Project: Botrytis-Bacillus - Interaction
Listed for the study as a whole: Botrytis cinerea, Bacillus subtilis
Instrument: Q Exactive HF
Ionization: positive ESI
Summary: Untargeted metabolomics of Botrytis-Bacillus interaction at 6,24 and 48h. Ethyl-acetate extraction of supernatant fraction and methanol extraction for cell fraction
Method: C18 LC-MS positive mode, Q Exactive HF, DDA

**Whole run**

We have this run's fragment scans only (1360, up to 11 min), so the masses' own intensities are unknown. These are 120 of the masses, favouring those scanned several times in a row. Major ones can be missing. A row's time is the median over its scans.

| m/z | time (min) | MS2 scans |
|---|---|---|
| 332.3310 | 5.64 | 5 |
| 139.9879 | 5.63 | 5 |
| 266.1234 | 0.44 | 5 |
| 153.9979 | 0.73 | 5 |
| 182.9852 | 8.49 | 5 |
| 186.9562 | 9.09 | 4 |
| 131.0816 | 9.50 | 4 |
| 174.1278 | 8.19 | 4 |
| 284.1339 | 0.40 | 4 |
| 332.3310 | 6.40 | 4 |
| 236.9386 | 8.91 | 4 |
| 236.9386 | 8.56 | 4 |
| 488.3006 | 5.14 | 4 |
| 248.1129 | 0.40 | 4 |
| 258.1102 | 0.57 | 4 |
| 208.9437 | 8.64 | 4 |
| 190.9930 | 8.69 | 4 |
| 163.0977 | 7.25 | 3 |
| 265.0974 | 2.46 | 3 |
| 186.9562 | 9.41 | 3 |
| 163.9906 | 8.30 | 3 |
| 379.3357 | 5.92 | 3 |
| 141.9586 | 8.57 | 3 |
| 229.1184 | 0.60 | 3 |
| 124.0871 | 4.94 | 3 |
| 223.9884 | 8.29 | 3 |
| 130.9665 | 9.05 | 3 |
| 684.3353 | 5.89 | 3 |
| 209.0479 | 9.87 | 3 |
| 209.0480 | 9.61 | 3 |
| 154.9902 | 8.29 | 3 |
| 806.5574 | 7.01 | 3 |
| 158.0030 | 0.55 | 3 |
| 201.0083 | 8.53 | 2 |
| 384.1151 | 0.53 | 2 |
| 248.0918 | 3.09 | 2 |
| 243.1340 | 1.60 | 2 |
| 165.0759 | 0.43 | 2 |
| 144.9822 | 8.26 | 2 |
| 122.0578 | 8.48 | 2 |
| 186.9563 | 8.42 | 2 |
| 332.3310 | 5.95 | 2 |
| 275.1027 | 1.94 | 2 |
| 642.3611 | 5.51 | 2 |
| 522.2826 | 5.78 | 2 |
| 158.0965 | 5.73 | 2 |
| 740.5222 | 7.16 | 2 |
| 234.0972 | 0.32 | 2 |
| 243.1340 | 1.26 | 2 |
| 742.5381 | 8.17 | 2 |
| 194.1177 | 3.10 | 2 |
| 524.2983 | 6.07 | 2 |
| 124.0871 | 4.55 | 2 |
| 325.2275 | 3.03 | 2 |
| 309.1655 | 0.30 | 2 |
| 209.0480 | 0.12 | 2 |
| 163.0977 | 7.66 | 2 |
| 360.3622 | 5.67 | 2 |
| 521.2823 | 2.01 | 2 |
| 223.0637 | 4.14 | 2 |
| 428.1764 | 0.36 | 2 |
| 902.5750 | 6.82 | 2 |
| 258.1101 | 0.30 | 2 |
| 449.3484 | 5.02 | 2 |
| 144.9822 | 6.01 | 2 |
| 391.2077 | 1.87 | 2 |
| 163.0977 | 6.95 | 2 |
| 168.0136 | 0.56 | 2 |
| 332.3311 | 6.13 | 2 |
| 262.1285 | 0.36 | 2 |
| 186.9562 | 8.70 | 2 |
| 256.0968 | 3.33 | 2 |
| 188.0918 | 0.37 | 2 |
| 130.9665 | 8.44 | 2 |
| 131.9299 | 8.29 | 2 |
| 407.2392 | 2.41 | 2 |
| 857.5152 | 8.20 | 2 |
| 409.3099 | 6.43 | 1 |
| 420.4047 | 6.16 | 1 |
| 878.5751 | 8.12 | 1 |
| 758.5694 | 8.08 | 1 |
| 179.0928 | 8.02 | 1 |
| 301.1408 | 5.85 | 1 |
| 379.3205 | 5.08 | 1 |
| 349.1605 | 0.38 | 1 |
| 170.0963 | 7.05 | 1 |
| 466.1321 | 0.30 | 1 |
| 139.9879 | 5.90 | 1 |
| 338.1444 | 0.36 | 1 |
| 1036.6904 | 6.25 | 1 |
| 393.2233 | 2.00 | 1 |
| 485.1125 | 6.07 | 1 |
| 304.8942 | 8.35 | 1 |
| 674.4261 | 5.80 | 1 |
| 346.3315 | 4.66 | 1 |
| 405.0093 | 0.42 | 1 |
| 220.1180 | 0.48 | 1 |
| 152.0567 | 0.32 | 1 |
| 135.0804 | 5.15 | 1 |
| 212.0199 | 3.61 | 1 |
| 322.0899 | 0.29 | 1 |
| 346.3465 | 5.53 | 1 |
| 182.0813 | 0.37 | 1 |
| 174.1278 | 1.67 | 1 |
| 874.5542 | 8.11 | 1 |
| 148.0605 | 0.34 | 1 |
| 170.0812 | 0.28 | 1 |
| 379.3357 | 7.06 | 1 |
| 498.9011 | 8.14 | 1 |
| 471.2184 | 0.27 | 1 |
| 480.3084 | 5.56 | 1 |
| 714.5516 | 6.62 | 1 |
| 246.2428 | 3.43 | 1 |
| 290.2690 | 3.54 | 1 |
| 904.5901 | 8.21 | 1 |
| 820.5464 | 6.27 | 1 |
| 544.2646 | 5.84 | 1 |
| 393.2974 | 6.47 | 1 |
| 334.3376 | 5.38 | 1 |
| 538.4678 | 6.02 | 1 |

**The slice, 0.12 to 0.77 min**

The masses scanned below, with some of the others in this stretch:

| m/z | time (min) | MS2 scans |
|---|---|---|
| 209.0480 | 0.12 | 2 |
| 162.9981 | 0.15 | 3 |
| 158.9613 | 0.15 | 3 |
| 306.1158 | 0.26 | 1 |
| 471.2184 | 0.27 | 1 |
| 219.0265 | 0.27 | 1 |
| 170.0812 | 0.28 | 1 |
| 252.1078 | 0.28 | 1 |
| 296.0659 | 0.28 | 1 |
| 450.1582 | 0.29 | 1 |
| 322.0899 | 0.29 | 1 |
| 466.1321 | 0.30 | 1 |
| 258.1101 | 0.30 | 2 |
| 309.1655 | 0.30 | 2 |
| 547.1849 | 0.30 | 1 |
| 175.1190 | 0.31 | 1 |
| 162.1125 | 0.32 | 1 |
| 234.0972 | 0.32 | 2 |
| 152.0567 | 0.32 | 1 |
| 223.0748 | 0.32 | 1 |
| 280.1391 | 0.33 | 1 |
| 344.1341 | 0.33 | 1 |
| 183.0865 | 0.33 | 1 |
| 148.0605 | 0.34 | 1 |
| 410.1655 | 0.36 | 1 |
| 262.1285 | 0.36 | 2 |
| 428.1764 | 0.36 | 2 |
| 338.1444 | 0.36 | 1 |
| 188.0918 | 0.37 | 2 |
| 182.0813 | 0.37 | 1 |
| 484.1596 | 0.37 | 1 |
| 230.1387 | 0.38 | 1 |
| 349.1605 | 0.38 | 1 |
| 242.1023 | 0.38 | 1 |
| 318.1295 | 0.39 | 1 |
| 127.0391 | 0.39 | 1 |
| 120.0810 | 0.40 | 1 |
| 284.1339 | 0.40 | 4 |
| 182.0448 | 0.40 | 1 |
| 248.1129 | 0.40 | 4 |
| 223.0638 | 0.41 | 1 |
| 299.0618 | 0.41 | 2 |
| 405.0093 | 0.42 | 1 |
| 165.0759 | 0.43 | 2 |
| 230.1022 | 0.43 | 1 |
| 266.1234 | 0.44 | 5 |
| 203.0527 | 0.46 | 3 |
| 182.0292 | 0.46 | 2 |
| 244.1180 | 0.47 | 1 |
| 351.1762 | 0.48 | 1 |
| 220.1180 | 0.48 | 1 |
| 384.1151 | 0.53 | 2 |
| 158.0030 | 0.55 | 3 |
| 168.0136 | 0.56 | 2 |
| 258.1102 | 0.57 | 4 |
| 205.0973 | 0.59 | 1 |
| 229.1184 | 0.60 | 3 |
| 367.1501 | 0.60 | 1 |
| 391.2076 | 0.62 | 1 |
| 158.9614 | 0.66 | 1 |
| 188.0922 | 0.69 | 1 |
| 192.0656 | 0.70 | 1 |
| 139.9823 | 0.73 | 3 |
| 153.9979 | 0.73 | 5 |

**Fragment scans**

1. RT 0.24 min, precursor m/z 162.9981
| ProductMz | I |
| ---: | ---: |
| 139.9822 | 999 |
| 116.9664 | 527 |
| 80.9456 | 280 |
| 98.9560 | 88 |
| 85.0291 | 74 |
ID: Reads as inorganic or metal-containing ion. Estimated probability 0.80.

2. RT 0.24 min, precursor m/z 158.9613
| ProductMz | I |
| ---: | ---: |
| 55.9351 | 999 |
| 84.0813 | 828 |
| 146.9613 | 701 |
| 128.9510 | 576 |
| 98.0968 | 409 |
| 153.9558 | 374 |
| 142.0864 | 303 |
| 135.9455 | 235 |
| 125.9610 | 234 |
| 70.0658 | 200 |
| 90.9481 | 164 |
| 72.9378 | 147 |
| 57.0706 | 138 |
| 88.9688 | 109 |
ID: Reads as salt cluster ion. Estimated probability 0.96.

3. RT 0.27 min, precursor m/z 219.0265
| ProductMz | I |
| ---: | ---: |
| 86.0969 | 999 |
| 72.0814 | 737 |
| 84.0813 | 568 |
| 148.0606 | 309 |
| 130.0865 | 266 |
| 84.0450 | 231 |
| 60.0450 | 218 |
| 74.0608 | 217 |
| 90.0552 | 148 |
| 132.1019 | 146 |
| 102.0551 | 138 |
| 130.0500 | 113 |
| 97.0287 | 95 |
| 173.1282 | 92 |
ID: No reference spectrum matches. No formula scored well. Low-mass fragments fit 130.0500 C5H8NO3+, 102.0551 C4H8NO2+, 97.0287 C5H5O2+, 90.0552 C3H8NO2+, 84.0450 C4H6NO+, 74.0608 C3H8NO+, 60.0450 C2H6NO+.

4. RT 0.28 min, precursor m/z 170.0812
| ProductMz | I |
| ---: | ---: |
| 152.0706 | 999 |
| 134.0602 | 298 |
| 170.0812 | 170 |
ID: [M+H]+ of C8H11NO3; probably pyridoxine, Cc1ncc(CO)c(CO)c1O or a near isomer. Estimated probability 0.85. Class: Pyridines and derivatives.
Assigned peaks:
- m/z 134.0602 C8H8NO+ (loss of 2 H2O)
- m/z 152.0706 C8H10NO2+ (loss of H2O)
- m/z 170.0812 C8H12NO3+ precursor
Chance of each structure for C8H11NO3 [M+H]+:
- pyridoxine, Cc1ncc(CO)c(CO)c1O: 46%
- not listed: 54%

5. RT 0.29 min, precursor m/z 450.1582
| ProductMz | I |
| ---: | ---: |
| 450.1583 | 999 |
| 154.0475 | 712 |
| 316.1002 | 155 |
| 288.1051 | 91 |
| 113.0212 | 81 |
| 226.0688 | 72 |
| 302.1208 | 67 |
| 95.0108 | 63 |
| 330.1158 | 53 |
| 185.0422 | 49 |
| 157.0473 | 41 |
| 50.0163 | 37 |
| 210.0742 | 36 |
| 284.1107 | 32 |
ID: Likely formula C16H29NO12 ([M+Na]+, ion C16H29NNaO12+). Estimated probability 0.75.
Assigned peaks:
- m/z 95.0108 C3H4NaO2+
- m/z 113.0212 C3H6NaO3+
- m/z 154.0475 C5H9NNaO3+
- m/z 157.0473 C5H10NaO4+
- m/z 185.0422 C6H10NaO5+
- m/z 210.0742 C8H13NNaO4+
- m/z 226.0688 C8H13NNaO5+
- m/z 284.1107 C11H19NNaO6+
- m/z 288.1051 C10H19NNaO7+
- m/z 302.1208 C11H21NNaO7+
- m/z 316.1002 C11H19NNaO8+
- m/z 330.1158 C12H21NNaO8+
- m/z 450.1583 C16H29NNaO12+ precursor

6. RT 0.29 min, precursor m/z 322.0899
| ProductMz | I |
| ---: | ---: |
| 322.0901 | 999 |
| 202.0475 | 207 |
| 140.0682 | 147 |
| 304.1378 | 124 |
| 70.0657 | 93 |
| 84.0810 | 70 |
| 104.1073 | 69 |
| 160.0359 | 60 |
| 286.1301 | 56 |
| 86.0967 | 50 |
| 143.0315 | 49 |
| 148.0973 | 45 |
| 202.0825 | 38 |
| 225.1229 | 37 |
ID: [M+K]+ of C10H21NO8; probably O=CC(NCC(O)C(O)CO)C(O)C(O)C(O)CO or a near isomer. Estimated probability 0.75. Class: Organooxygen compounds. Another ion of the same compound would help confirm this.
Assigned peaks:
- m/z 70.0657 C4H8N+
- m/z 84.0810 C5H10N+
- m/z 86.0967 C5H12N+
- m/z 104.1073 C5H14NO+
- m/z 148.0973 C6H14NO3+
- m/z 202.0475 C6H13KNO4+
- m/z 322.0901 C10H21KNO8+ precursor

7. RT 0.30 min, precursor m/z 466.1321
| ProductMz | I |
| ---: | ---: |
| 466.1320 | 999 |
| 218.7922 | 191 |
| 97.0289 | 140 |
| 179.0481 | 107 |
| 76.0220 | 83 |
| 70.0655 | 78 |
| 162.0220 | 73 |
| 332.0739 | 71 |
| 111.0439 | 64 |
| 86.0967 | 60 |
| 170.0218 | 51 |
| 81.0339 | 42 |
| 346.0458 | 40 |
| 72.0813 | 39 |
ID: Elutes with scan 5, and together they fit one molecule, C16H29NO12, as [M+Na]+ there and [M+K]+ here. Without that clue: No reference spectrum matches. No formula scored well. Low-mass fragments fit 111.0439 C6H7O2+, 97.0289 C5H5O2+, 86.0967 C5H12N+, 81.0339 C5H5O+, 72.0813 C4H10N+, 70.0655 C4H8N+.

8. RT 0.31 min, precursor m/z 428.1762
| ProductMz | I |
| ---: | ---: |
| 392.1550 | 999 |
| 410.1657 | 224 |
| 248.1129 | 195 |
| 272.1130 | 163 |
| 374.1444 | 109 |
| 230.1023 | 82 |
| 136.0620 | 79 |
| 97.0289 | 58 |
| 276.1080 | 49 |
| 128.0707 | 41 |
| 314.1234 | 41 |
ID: Appears at about the same time as scan 5, and together they fit one molecule, C16H29NO12, as [M+Na]+ there and [M+H]+ here. The ion is then C16H30NO12+.
Assigned peaks:
- m/z 97.0289 C5H5O2+
- m/z 128.0707 C6H10NO2+
- m/z 230.1023 C10H16NO5+
- m/z 248.1129 C10H18NO6+
- m/z 276.1080 C11H18NO7+
- m/z 314.1234 C14H20NO7+
- m/z 374.1444 C16H24NO9+ (loss of 3 H2O)
- m/z 392.1550 C16H26NO10+ (loss of 2 H2O)
- m/z 410.1657 C16H28NO11+ (loss of H2O)

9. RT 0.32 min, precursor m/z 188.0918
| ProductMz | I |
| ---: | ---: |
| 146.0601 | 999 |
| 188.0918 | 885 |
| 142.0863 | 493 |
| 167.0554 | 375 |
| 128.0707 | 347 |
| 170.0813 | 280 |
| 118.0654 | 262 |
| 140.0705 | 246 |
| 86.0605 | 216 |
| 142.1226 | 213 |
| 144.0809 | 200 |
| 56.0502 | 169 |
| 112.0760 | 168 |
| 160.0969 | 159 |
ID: The ion is C8H14NO4+. Estimated probability 0.99.
Assigned peaks:
- m/z 56.0502 C3H6N+
- m/z 86.0605 C4H8NO+
- m/z 112.0760 C6H10NO+ (loss of C2H4O3)
- m/z 128.0707 C6H10NO2+ (loss of C2H4O2)
- m/z 140.0705 C7H10NO2+ (loss of CH4O2)
- m/z 142.0863 C7H12NO2+ (loss of CH2O2)
- m/z 160.0969 C7H14NO3+ (loss of CO)
- m/z 170.0813 C8H12NO3+ (loss of H2O)
- m/z 188.0918 C8H14NO4+ precursor

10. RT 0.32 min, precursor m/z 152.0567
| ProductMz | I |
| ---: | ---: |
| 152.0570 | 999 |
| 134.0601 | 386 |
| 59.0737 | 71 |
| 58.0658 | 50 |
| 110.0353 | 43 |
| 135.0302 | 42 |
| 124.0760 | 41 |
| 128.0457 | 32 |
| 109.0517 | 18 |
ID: The ion is C5H6N5O+.

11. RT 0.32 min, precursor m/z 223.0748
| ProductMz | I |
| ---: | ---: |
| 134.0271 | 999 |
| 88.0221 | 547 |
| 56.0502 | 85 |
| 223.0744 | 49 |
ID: Likely Cystathionine, NC(CCSCC(N)C(=O)O)C(=O)O (C7H14N2O4S, [M+H]+). Estimated probability 0.90. Class: Carboxylic acids and derivatives.
Assigned peaks:
- m/z 56.0502 C3H6N+
- m/z 88.0221 C3H6NS+
- m/z 134.0271 C4H8NO2S+ (loss of C3H7NO2)
- m/z 223.0744 C7H15N2O4S+ precursor
Chance of each structure for C7H14N2O4S [M+H]+:
- Cystathionine, NC(CCSCC(N)C(=O)O)C(=O)O: 90%
- not listed: 10%

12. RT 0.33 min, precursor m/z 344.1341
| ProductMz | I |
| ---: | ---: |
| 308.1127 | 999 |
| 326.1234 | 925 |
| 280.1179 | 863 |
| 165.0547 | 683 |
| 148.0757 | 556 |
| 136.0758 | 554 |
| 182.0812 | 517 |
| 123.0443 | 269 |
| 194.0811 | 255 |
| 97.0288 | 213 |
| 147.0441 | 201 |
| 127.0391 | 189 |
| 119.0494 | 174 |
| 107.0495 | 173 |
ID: Likely formula C15H21NO8 ([M+H]+, ion C15H22NO8+). Estimated probability 0.99. Class: Carboxylic acids and derivatives.
Assigned peaks:
- m/z 97.0288 C5H5O2+
- m/z 107.0495 C7H7O+
- m/z 119.0494 C8H7O+
- m/z 123.0443 C7H7O2+
- m/z 127.0391 C6H7O3+
- m/z 136.0758 C8H10NO+
- m/z 147.0441 C9H7O2+
- m/z 148.0757 C9H10NO+
- m/z 165.0547 C9H9O3+
- m/z 182.0812 C9H12NO3+
- m/z 194.0811 C10H12NO3+
- m/z 280.1179 C14H18NO5+ (loss of CH2O2 + H2O)
- m/z 308.1127 C15H18NO6+ (loss of 2 H2O)
- m/z 326.1234 C15H20NO7+ (loss of H2O)
Chance of each structure for C15H21NO8 [M+H]+:
- N-(1-deoxy-fructopyranos-1-yl)-tyrosine betaine, O=C(O)C(Cc1ccc(O)cc1)NCC1(O)OCC(O)C(O)C1O: 18%
- N-Fructosyl tyrosine, O=C(O)C(Cc1ccc(O)cc1)NCC1(O)OC(CO)C(O)C1O: 17%
- O=C(O)C(Cc1ccc(O)cc1)NCC(=O)C(O)C(O)C(O)CO: 3%
- not listed: 62%

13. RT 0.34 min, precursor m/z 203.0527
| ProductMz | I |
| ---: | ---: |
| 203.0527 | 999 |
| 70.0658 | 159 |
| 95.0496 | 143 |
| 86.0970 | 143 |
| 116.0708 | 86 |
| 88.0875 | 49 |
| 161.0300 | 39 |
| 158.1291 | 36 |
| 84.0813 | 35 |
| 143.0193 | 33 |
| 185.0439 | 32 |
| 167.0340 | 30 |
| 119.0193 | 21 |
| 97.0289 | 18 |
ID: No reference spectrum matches. No formula scored well.

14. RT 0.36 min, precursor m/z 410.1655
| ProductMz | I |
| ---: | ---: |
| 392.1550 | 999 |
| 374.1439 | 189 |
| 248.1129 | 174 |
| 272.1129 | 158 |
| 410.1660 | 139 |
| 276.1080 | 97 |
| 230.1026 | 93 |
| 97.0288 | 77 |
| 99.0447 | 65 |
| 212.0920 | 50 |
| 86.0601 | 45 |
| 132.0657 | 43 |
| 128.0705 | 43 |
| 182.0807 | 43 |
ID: Best ion formula, uncertain: C16H28NO11+. Estimated probability 0.84.
Assigned peaks:
- m/z 86.0601 C4H8NO+
- m/z 97.0288 C5H5O2+
- m/z 99.0447 C5H7O2+
- m/z 128.0705 C6H10NO2+
- m/z 132.0657 C5H10NO3+
- m/z 182.0807 C9H12NO3+
- m/z 212.0920 C10H14NO4+
- m/z 230.1026 C10H16NO5+
- m/z 248.1129 C10H18NO6+
- m/z 272.1129 C12H18NO6+
- m/z 276.1080 C11H18NO7+
- m/z 392.1550 C16H26NO10+ (loss of H2O)
- m/z 410.1660 C16H28NO11+ precursor

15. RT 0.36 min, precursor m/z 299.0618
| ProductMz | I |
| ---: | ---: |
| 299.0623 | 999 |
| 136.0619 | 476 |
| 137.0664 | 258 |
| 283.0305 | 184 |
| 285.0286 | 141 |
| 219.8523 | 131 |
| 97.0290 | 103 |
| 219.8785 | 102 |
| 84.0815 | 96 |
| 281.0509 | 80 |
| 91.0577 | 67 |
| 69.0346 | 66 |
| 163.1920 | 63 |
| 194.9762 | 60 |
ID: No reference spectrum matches. No formula scored well. Neutral losses: H2O to 281.0509. Low-mass fragments fit 136.0619 C5H6N5+, 97.0290 C5H5O2+, 84.0815 C5H10N+.

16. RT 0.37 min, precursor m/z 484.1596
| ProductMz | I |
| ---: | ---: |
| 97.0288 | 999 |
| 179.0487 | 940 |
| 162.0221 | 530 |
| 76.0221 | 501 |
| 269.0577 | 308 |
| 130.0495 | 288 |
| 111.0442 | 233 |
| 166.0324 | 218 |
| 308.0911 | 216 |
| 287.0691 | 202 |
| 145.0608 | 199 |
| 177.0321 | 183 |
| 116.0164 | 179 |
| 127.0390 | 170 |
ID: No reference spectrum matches. No formula scored well. Low-mass fragments fit 145.0608 C5H9N2O3+, 127.0390 C6H7O3+, 111.0442 C6H7O2+, 97.0288 C5H5O2+.

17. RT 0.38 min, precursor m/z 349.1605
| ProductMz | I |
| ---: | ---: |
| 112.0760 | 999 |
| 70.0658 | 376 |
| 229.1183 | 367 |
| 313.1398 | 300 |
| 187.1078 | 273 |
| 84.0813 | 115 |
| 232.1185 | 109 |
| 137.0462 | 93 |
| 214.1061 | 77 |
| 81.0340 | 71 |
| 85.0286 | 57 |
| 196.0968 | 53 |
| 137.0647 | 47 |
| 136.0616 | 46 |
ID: Best ion formula, uncertain: C14H25N2O8+. Estimated probability 0.69.
Assigned peaks:
- m/z 70.0658 C4H8N+
- m/z 81.0340 C5H5O+
- m/z 84.0813 C5H10N+
- m/z 85.0286 C4H5O2+
- m/z 112.0760 C6H10NO+
- m/z 136.0616 C4H10NO4+
- m/z 187.1078 C8H15N2O3+
- m/z 196.0968 C10H14NO3+
- m/z 229.1183 C10H17N2O4+
- m/z 232.1185 C10H18NO5+
- m/z 313.1398 C14H21N2O6+ (loss of 2 H2O)
Chance of each structure for C14H24N2O8 [M+H]+:
- CC(NC(=O)C1CCCN1CC1(O)OC(CO)C(O)C1O)C(=O)O (in silico): 11%
- not listed: 89%

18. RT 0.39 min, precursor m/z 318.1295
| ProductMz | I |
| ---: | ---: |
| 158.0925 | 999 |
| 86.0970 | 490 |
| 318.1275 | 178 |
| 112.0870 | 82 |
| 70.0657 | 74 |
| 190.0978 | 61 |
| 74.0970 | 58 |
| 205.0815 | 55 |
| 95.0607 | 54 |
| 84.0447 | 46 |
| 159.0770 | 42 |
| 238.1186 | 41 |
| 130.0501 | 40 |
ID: Likely formula C12H19N3O7 ([M+H]+, ion C12H20N3O7+). This scan alone may not settle the call. Estimated probability 0.80.
Assigned peaks:
- m/z 70.0657 C4H8N+
- m/z 74.0970 C4H12N+
- m/z 84.0447 C4H6NO+
- m/z 86.0970 C5H12N+
- m/z 95.0607 C5H7N2+
- m/z 112.0870 C5H10N3+
- m/z 130.0501 C5H8NO3+
- m/z 158.0925 C6H12N3O2+
- m/z 159.0770 C6H11N2O3+
- m/z 190.0978 C10H12N3O+
- m/z 205.0815 C7H13N2O5+
- m/z 238.1186 C11H16N3O3+ (loss of CH4O4)
- m/z 318.1275 C12H20N3O7+ precursor
Chance of each structure for C12H19N3O7 [M+H]+:
- <small>D</small>-Fructose-<small>L</small>-histidine, O=C(O)C(Cc1cnc[nH]1)NCC(=O)C(O)C(O)C(O)CO: 12%
- N-(1-Deoxy-1-fructosyl)histidine, O=C(O)C(Cc1c[nH]cn1)NCC1(O)OC(CO)C(O)C1O: 5%
- not listed: 83%

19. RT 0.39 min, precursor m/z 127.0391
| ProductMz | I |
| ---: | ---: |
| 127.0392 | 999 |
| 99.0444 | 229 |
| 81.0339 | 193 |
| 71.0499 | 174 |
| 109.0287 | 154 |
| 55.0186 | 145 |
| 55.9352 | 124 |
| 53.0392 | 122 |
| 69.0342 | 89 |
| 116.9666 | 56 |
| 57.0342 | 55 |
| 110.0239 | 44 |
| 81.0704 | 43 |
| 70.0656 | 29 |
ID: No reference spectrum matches. No formula scored well. Neutral losses: H2O to 109.0287, CO to 99.0444, CH2O2 to 81.0339, C2H2O3 to 53.0392. Low-mass fragments fit 109.0287 C6H5O2+, 99.0444 C5H7O2+, 81.0339 C5H5O+, 69.0342 C4H5O+, 57.0342 C3H5O+, 53.0392 C4H5+.

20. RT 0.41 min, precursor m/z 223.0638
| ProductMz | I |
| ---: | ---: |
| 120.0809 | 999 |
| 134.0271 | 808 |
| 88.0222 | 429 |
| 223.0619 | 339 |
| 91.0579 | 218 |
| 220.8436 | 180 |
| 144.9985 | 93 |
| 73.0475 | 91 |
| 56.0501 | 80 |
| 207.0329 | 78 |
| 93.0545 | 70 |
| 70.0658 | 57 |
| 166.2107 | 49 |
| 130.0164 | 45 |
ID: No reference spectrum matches. No formula scored well. Low-mass fragments fit 120.0809 C8H10N+, 93.0545 C3H9O3+, 70.0658 C4H8N+, 56.0501 C3H6N+.

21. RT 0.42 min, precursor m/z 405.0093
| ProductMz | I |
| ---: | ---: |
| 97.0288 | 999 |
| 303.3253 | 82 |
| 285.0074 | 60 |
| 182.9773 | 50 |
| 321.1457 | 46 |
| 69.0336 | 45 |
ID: [M+H]+ of C9H14N2O12P2; best candidate, uncertain: Uridine 5'-diphosphate, O=c1ccn(C2OC(COP(=O)(O)OP(=O)(O)O)C(O)C2O)c(=O)[nH]1. Estimated probability 0.62. Class: Pyrimidine nucleotides.
Assigned peaks:
- m/z 69.0336 C4H5O+
- m/z 97.0288 C5H5O2+
Chance of each structure for C9H14N2O12P2 [M+H]+:
- Uridine 5'-diphosphate, O=c1ccn(C2OC(COP(=O)(O)OP(=O)(O)O)C(O)C2O)c(=O)[nH]1: 62%
- O=c1ccn(C2OC(COP(=O)(O)O)C(OP(=O)(O)O)C2O)c(=O)[nH]1: 11%
- O=c1cc(P(=O)(O)O)n(C2OC(COP(=O)(O)O)C(O)C2O)c(=O)[nH]1: 6%
- O=c1ccn(C2OC(CO)C(OP(=O)(O)OP(=O)(O)O)C2O)c(=O)[nH]1: 3%
- not listed: 18%

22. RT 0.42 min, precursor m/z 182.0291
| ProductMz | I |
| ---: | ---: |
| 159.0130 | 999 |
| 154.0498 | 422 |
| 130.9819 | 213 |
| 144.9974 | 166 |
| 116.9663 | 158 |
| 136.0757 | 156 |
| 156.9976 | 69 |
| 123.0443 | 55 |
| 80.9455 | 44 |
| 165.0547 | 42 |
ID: Reads as inorganic or metal-containing ion. This scan alone may not settle the call. Estimated probability 0.78.

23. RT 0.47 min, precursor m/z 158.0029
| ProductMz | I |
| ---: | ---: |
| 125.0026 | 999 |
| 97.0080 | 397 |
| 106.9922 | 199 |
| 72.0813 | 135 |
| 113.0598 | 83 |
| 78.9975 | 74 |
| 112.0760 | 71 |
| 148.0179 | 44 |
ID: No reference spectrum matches. No formula scored well.

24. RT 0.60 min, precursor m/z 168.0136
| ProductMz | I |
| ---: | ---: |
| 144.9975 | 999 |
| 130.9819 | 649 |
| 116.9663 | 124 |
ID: Reads as inorganic or metal-containing ion. This scan alone may not settle the call. Estimated probability 0.78.

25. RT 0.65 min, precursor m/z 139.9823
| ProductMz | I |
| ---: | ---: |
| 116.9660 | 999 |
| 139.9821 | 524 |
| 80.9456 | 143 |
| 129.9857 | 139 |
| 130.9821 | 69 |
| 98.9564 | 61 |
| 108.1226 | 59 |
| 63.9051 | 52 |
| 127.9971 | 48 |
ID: Reads as inorganic or metal-containing ion. Estimated probability 0.80.

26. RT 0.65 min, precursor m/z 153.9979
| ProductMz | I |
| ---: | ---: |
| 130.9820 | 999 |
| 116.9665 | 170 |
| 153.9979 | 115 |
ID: Reads as inorganic or metal-containing ion. Estimated probability 0.80.

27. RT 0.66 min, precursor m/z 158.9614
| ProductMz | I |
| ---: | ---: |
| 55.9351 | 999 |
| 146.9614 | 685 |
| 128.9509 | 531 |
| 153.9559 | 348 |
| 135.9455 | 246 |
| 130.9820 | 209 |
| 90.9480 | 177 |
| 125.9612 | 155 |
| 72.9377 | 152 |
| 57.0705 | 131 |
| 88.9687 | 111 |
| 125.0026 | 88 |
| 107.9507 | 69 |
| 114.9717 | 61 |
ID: Reads as salt cluster ion. Estimated probability 0.80.

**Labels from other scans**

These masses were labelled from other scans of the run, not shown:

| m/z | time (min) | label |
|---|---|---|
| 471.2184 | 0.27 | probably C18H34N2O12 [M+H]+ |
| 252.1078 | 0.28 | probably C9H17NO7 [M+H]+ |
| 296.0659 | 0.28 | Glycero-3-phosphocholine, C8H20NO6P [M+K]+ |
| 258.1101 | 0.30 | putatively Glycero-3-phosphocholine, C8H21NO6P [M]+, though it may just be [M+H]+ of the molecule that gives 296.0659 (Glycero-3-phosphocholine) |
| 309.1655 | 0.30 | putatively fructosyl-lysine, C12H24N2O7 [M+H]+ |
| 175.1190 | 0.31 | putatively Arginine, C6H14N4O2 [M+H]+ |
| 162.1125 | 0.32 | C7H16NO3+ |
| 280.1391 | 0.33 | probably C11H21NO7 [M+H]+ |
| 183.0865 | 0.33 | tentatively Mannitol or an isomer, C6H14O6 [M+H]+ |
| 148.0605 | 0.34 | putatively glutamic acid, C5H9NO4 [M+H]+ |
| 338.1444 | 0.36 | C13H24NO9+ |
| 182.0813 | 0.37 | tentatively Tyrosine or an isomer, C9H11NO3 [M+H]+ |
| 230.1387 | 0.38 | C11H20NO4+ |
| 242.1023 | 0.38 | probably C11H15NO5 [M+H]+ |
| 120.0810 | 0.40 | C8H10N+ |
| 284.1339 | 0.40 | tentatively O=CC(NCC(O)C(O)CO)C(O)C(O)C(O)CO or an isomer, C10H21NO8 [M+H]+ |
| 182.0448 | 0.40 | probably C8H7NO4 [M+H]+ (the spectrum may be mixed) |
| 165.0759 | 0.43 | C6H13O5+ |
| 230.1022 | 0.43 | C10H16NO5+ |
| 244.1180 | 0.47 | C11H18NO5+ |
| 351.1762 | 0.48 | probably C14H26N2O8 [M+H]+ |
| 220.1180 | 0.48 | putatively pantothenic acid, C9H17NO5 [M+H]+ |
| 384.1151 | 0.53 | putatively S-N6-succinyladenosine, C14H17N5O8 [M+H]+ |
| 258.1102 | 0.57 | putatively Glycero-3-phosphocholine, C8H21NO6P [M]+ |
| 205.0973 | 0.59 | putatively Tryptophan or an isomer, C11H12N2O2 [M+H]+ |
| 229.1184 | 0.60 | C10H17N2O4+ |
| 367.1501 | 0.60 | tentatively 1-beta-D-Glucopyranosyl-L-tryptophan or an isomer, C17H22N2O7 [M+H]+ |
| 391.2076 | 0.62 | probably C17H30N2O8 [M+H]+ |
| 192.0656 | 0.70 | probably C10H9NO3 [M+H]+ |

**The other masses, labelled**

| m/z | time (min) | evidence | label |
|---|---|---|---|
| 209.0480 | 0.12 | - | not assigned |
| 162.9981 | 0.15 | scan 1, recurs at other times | probably an inorganic or metal-containing ion (perhaps background, or a peak's tail) |
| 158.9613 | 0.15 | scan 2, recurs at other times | probably a salt cluster ion (perhaps background, or a peak's tail) |
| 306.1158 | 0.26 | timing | probably [M+Na]+ of the molecule that gives 322.0899 (likely O=CC(NCC(O)C(O)CO)C(O)C(O)C(O)CO or an isomer) |
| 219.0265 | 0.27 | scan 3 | not assigned |
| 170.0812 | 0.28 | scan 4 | likely pyridoxine or an isomer, C8H11NO3 [M+H]+ |
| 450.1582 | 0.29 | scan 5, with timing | probably [M+Na]+ of the molecule that gives 428.1764 (C16H29NO12) |
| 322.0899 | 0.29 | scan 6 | likely O=CC(NCC(O)C(O)CO)C(O)C(O)C(O)CO or an isomer, C10H21NO8 [M+K]+ |
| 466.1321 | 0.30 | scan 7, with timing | probably [M+K]+ of the molecule that gives 428.1764 (C16H29NO12) |
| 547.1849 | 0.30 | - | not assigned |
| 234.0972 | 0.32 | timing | probably [M+H-H2O]+ of the molecule that gives 252.1078 (C9H17NO7) |
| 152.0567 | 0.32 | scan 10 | probably C5H6N5O+ |
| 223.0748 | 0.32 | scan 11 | likely Cystathionine, C7H14N2O4S [M+H]+ |
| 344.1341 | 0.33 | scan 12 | probably C15H21NO8 [M+H]+ |
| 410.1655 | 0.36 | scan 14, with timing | probably [M+H-H2O]+ of the molecule that gives 428.1764 (C16H29NO12) |
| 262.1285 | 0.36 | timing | probably [M+H-H2O]+ of the molecule that gives 280.1391 (C11H21NO7) |
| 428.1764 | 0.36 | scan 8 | probably C16H29NO12 [M+H]+ |
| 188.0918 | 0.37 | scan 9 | C8H14NO4+ |
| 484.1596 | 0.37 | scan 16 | not assigned |
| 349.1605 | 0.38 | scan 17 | tentatively C14H25N2O8+ |
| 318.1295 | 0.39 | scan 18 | probably C12H19N3O7 [M+H]+ |
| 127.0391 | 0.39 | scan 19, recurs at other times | not assigned (perhaps background, or a peak's tail) |
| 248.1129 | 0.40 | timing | probably [M+H-2H2O]+ of the molecule that gives 284.1339 (tentatively O=CC(NCC(O)C(O)CO)C(O)C(O)C(O)CO or an isomer) |
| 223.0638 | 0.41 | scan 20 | not assigned |
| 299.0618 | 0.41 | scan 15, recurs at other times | not assigned (perhaps background, or a peak's tail) |
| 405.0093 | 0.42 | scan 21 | tentatively Uridine 5'-diphosphate, C9H14N2O12P2 [M+H]+ |
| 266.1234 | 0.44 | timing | probably [M+H-H2O]+ of the molecule that gives 284.1339 (tentatively O=CC(NCC(O)C(O)CO)C(O)C(O)C(O)CO or an isomer) |
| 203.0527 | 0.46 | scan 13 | not assigned |
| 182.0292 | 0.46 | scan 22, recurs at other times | probably an inorganic or metal-containing ion (perhaps background, or a peak's tail) |
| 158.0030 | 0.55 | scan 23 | not assigned |
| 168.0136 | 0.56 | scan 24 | probably an inorganic or metal-containing ion |
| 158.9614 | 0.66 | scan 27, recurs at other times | probably a salt cluster ion (perhaps background, or a peak's tail) |
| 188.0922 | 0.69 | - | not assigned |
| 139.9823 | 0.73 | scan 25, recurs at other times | probably an inorganic or metal-containing ion (perhaps background, or a peak's tail) |
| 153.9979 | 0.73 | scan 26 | probably an inorganic or metal-containing ion |

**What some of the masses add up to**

- At 0.28 min, 2 masses probably come from one molecule, C9H17NO7: 252.1078 [M+H]+ and 234.0972 [M+H-H2O]+.
- At 0.29 min, 2 masses probably come from one molecule, likely O=CC(NCC(O)C(O)CO)C(O)C(O)C(O)CO or an isomer (C10H21NO8): 322.0899 [M+K]+ and 306.1158 [M+Na]+.
- At 0.33 min, 2 masses probably come from one molecule, C11H21NO7: 280.1391 [M+H]+ and 262.1285 [M+H-H2O]+.
- At 0.36 min, 4 masses probably come from one molecule, C16H29NO12: 428.1764 [M+H]+, 450.1582 [M+Na]+, 466.1321 [M+K]+ and 410.1655 [M+H-H2O]+.
- At 0.40 min, 3 masses probably come from one molecule, tentatively O=CC(NCC(O)C(O)CO)C(O)C(O)C(O)CO or an isomer (C10H21NO8): 284.1339 [M+H]+, 266.1234 [M+H-H2O]+ and 248.1129 [M+H-2H2O]+.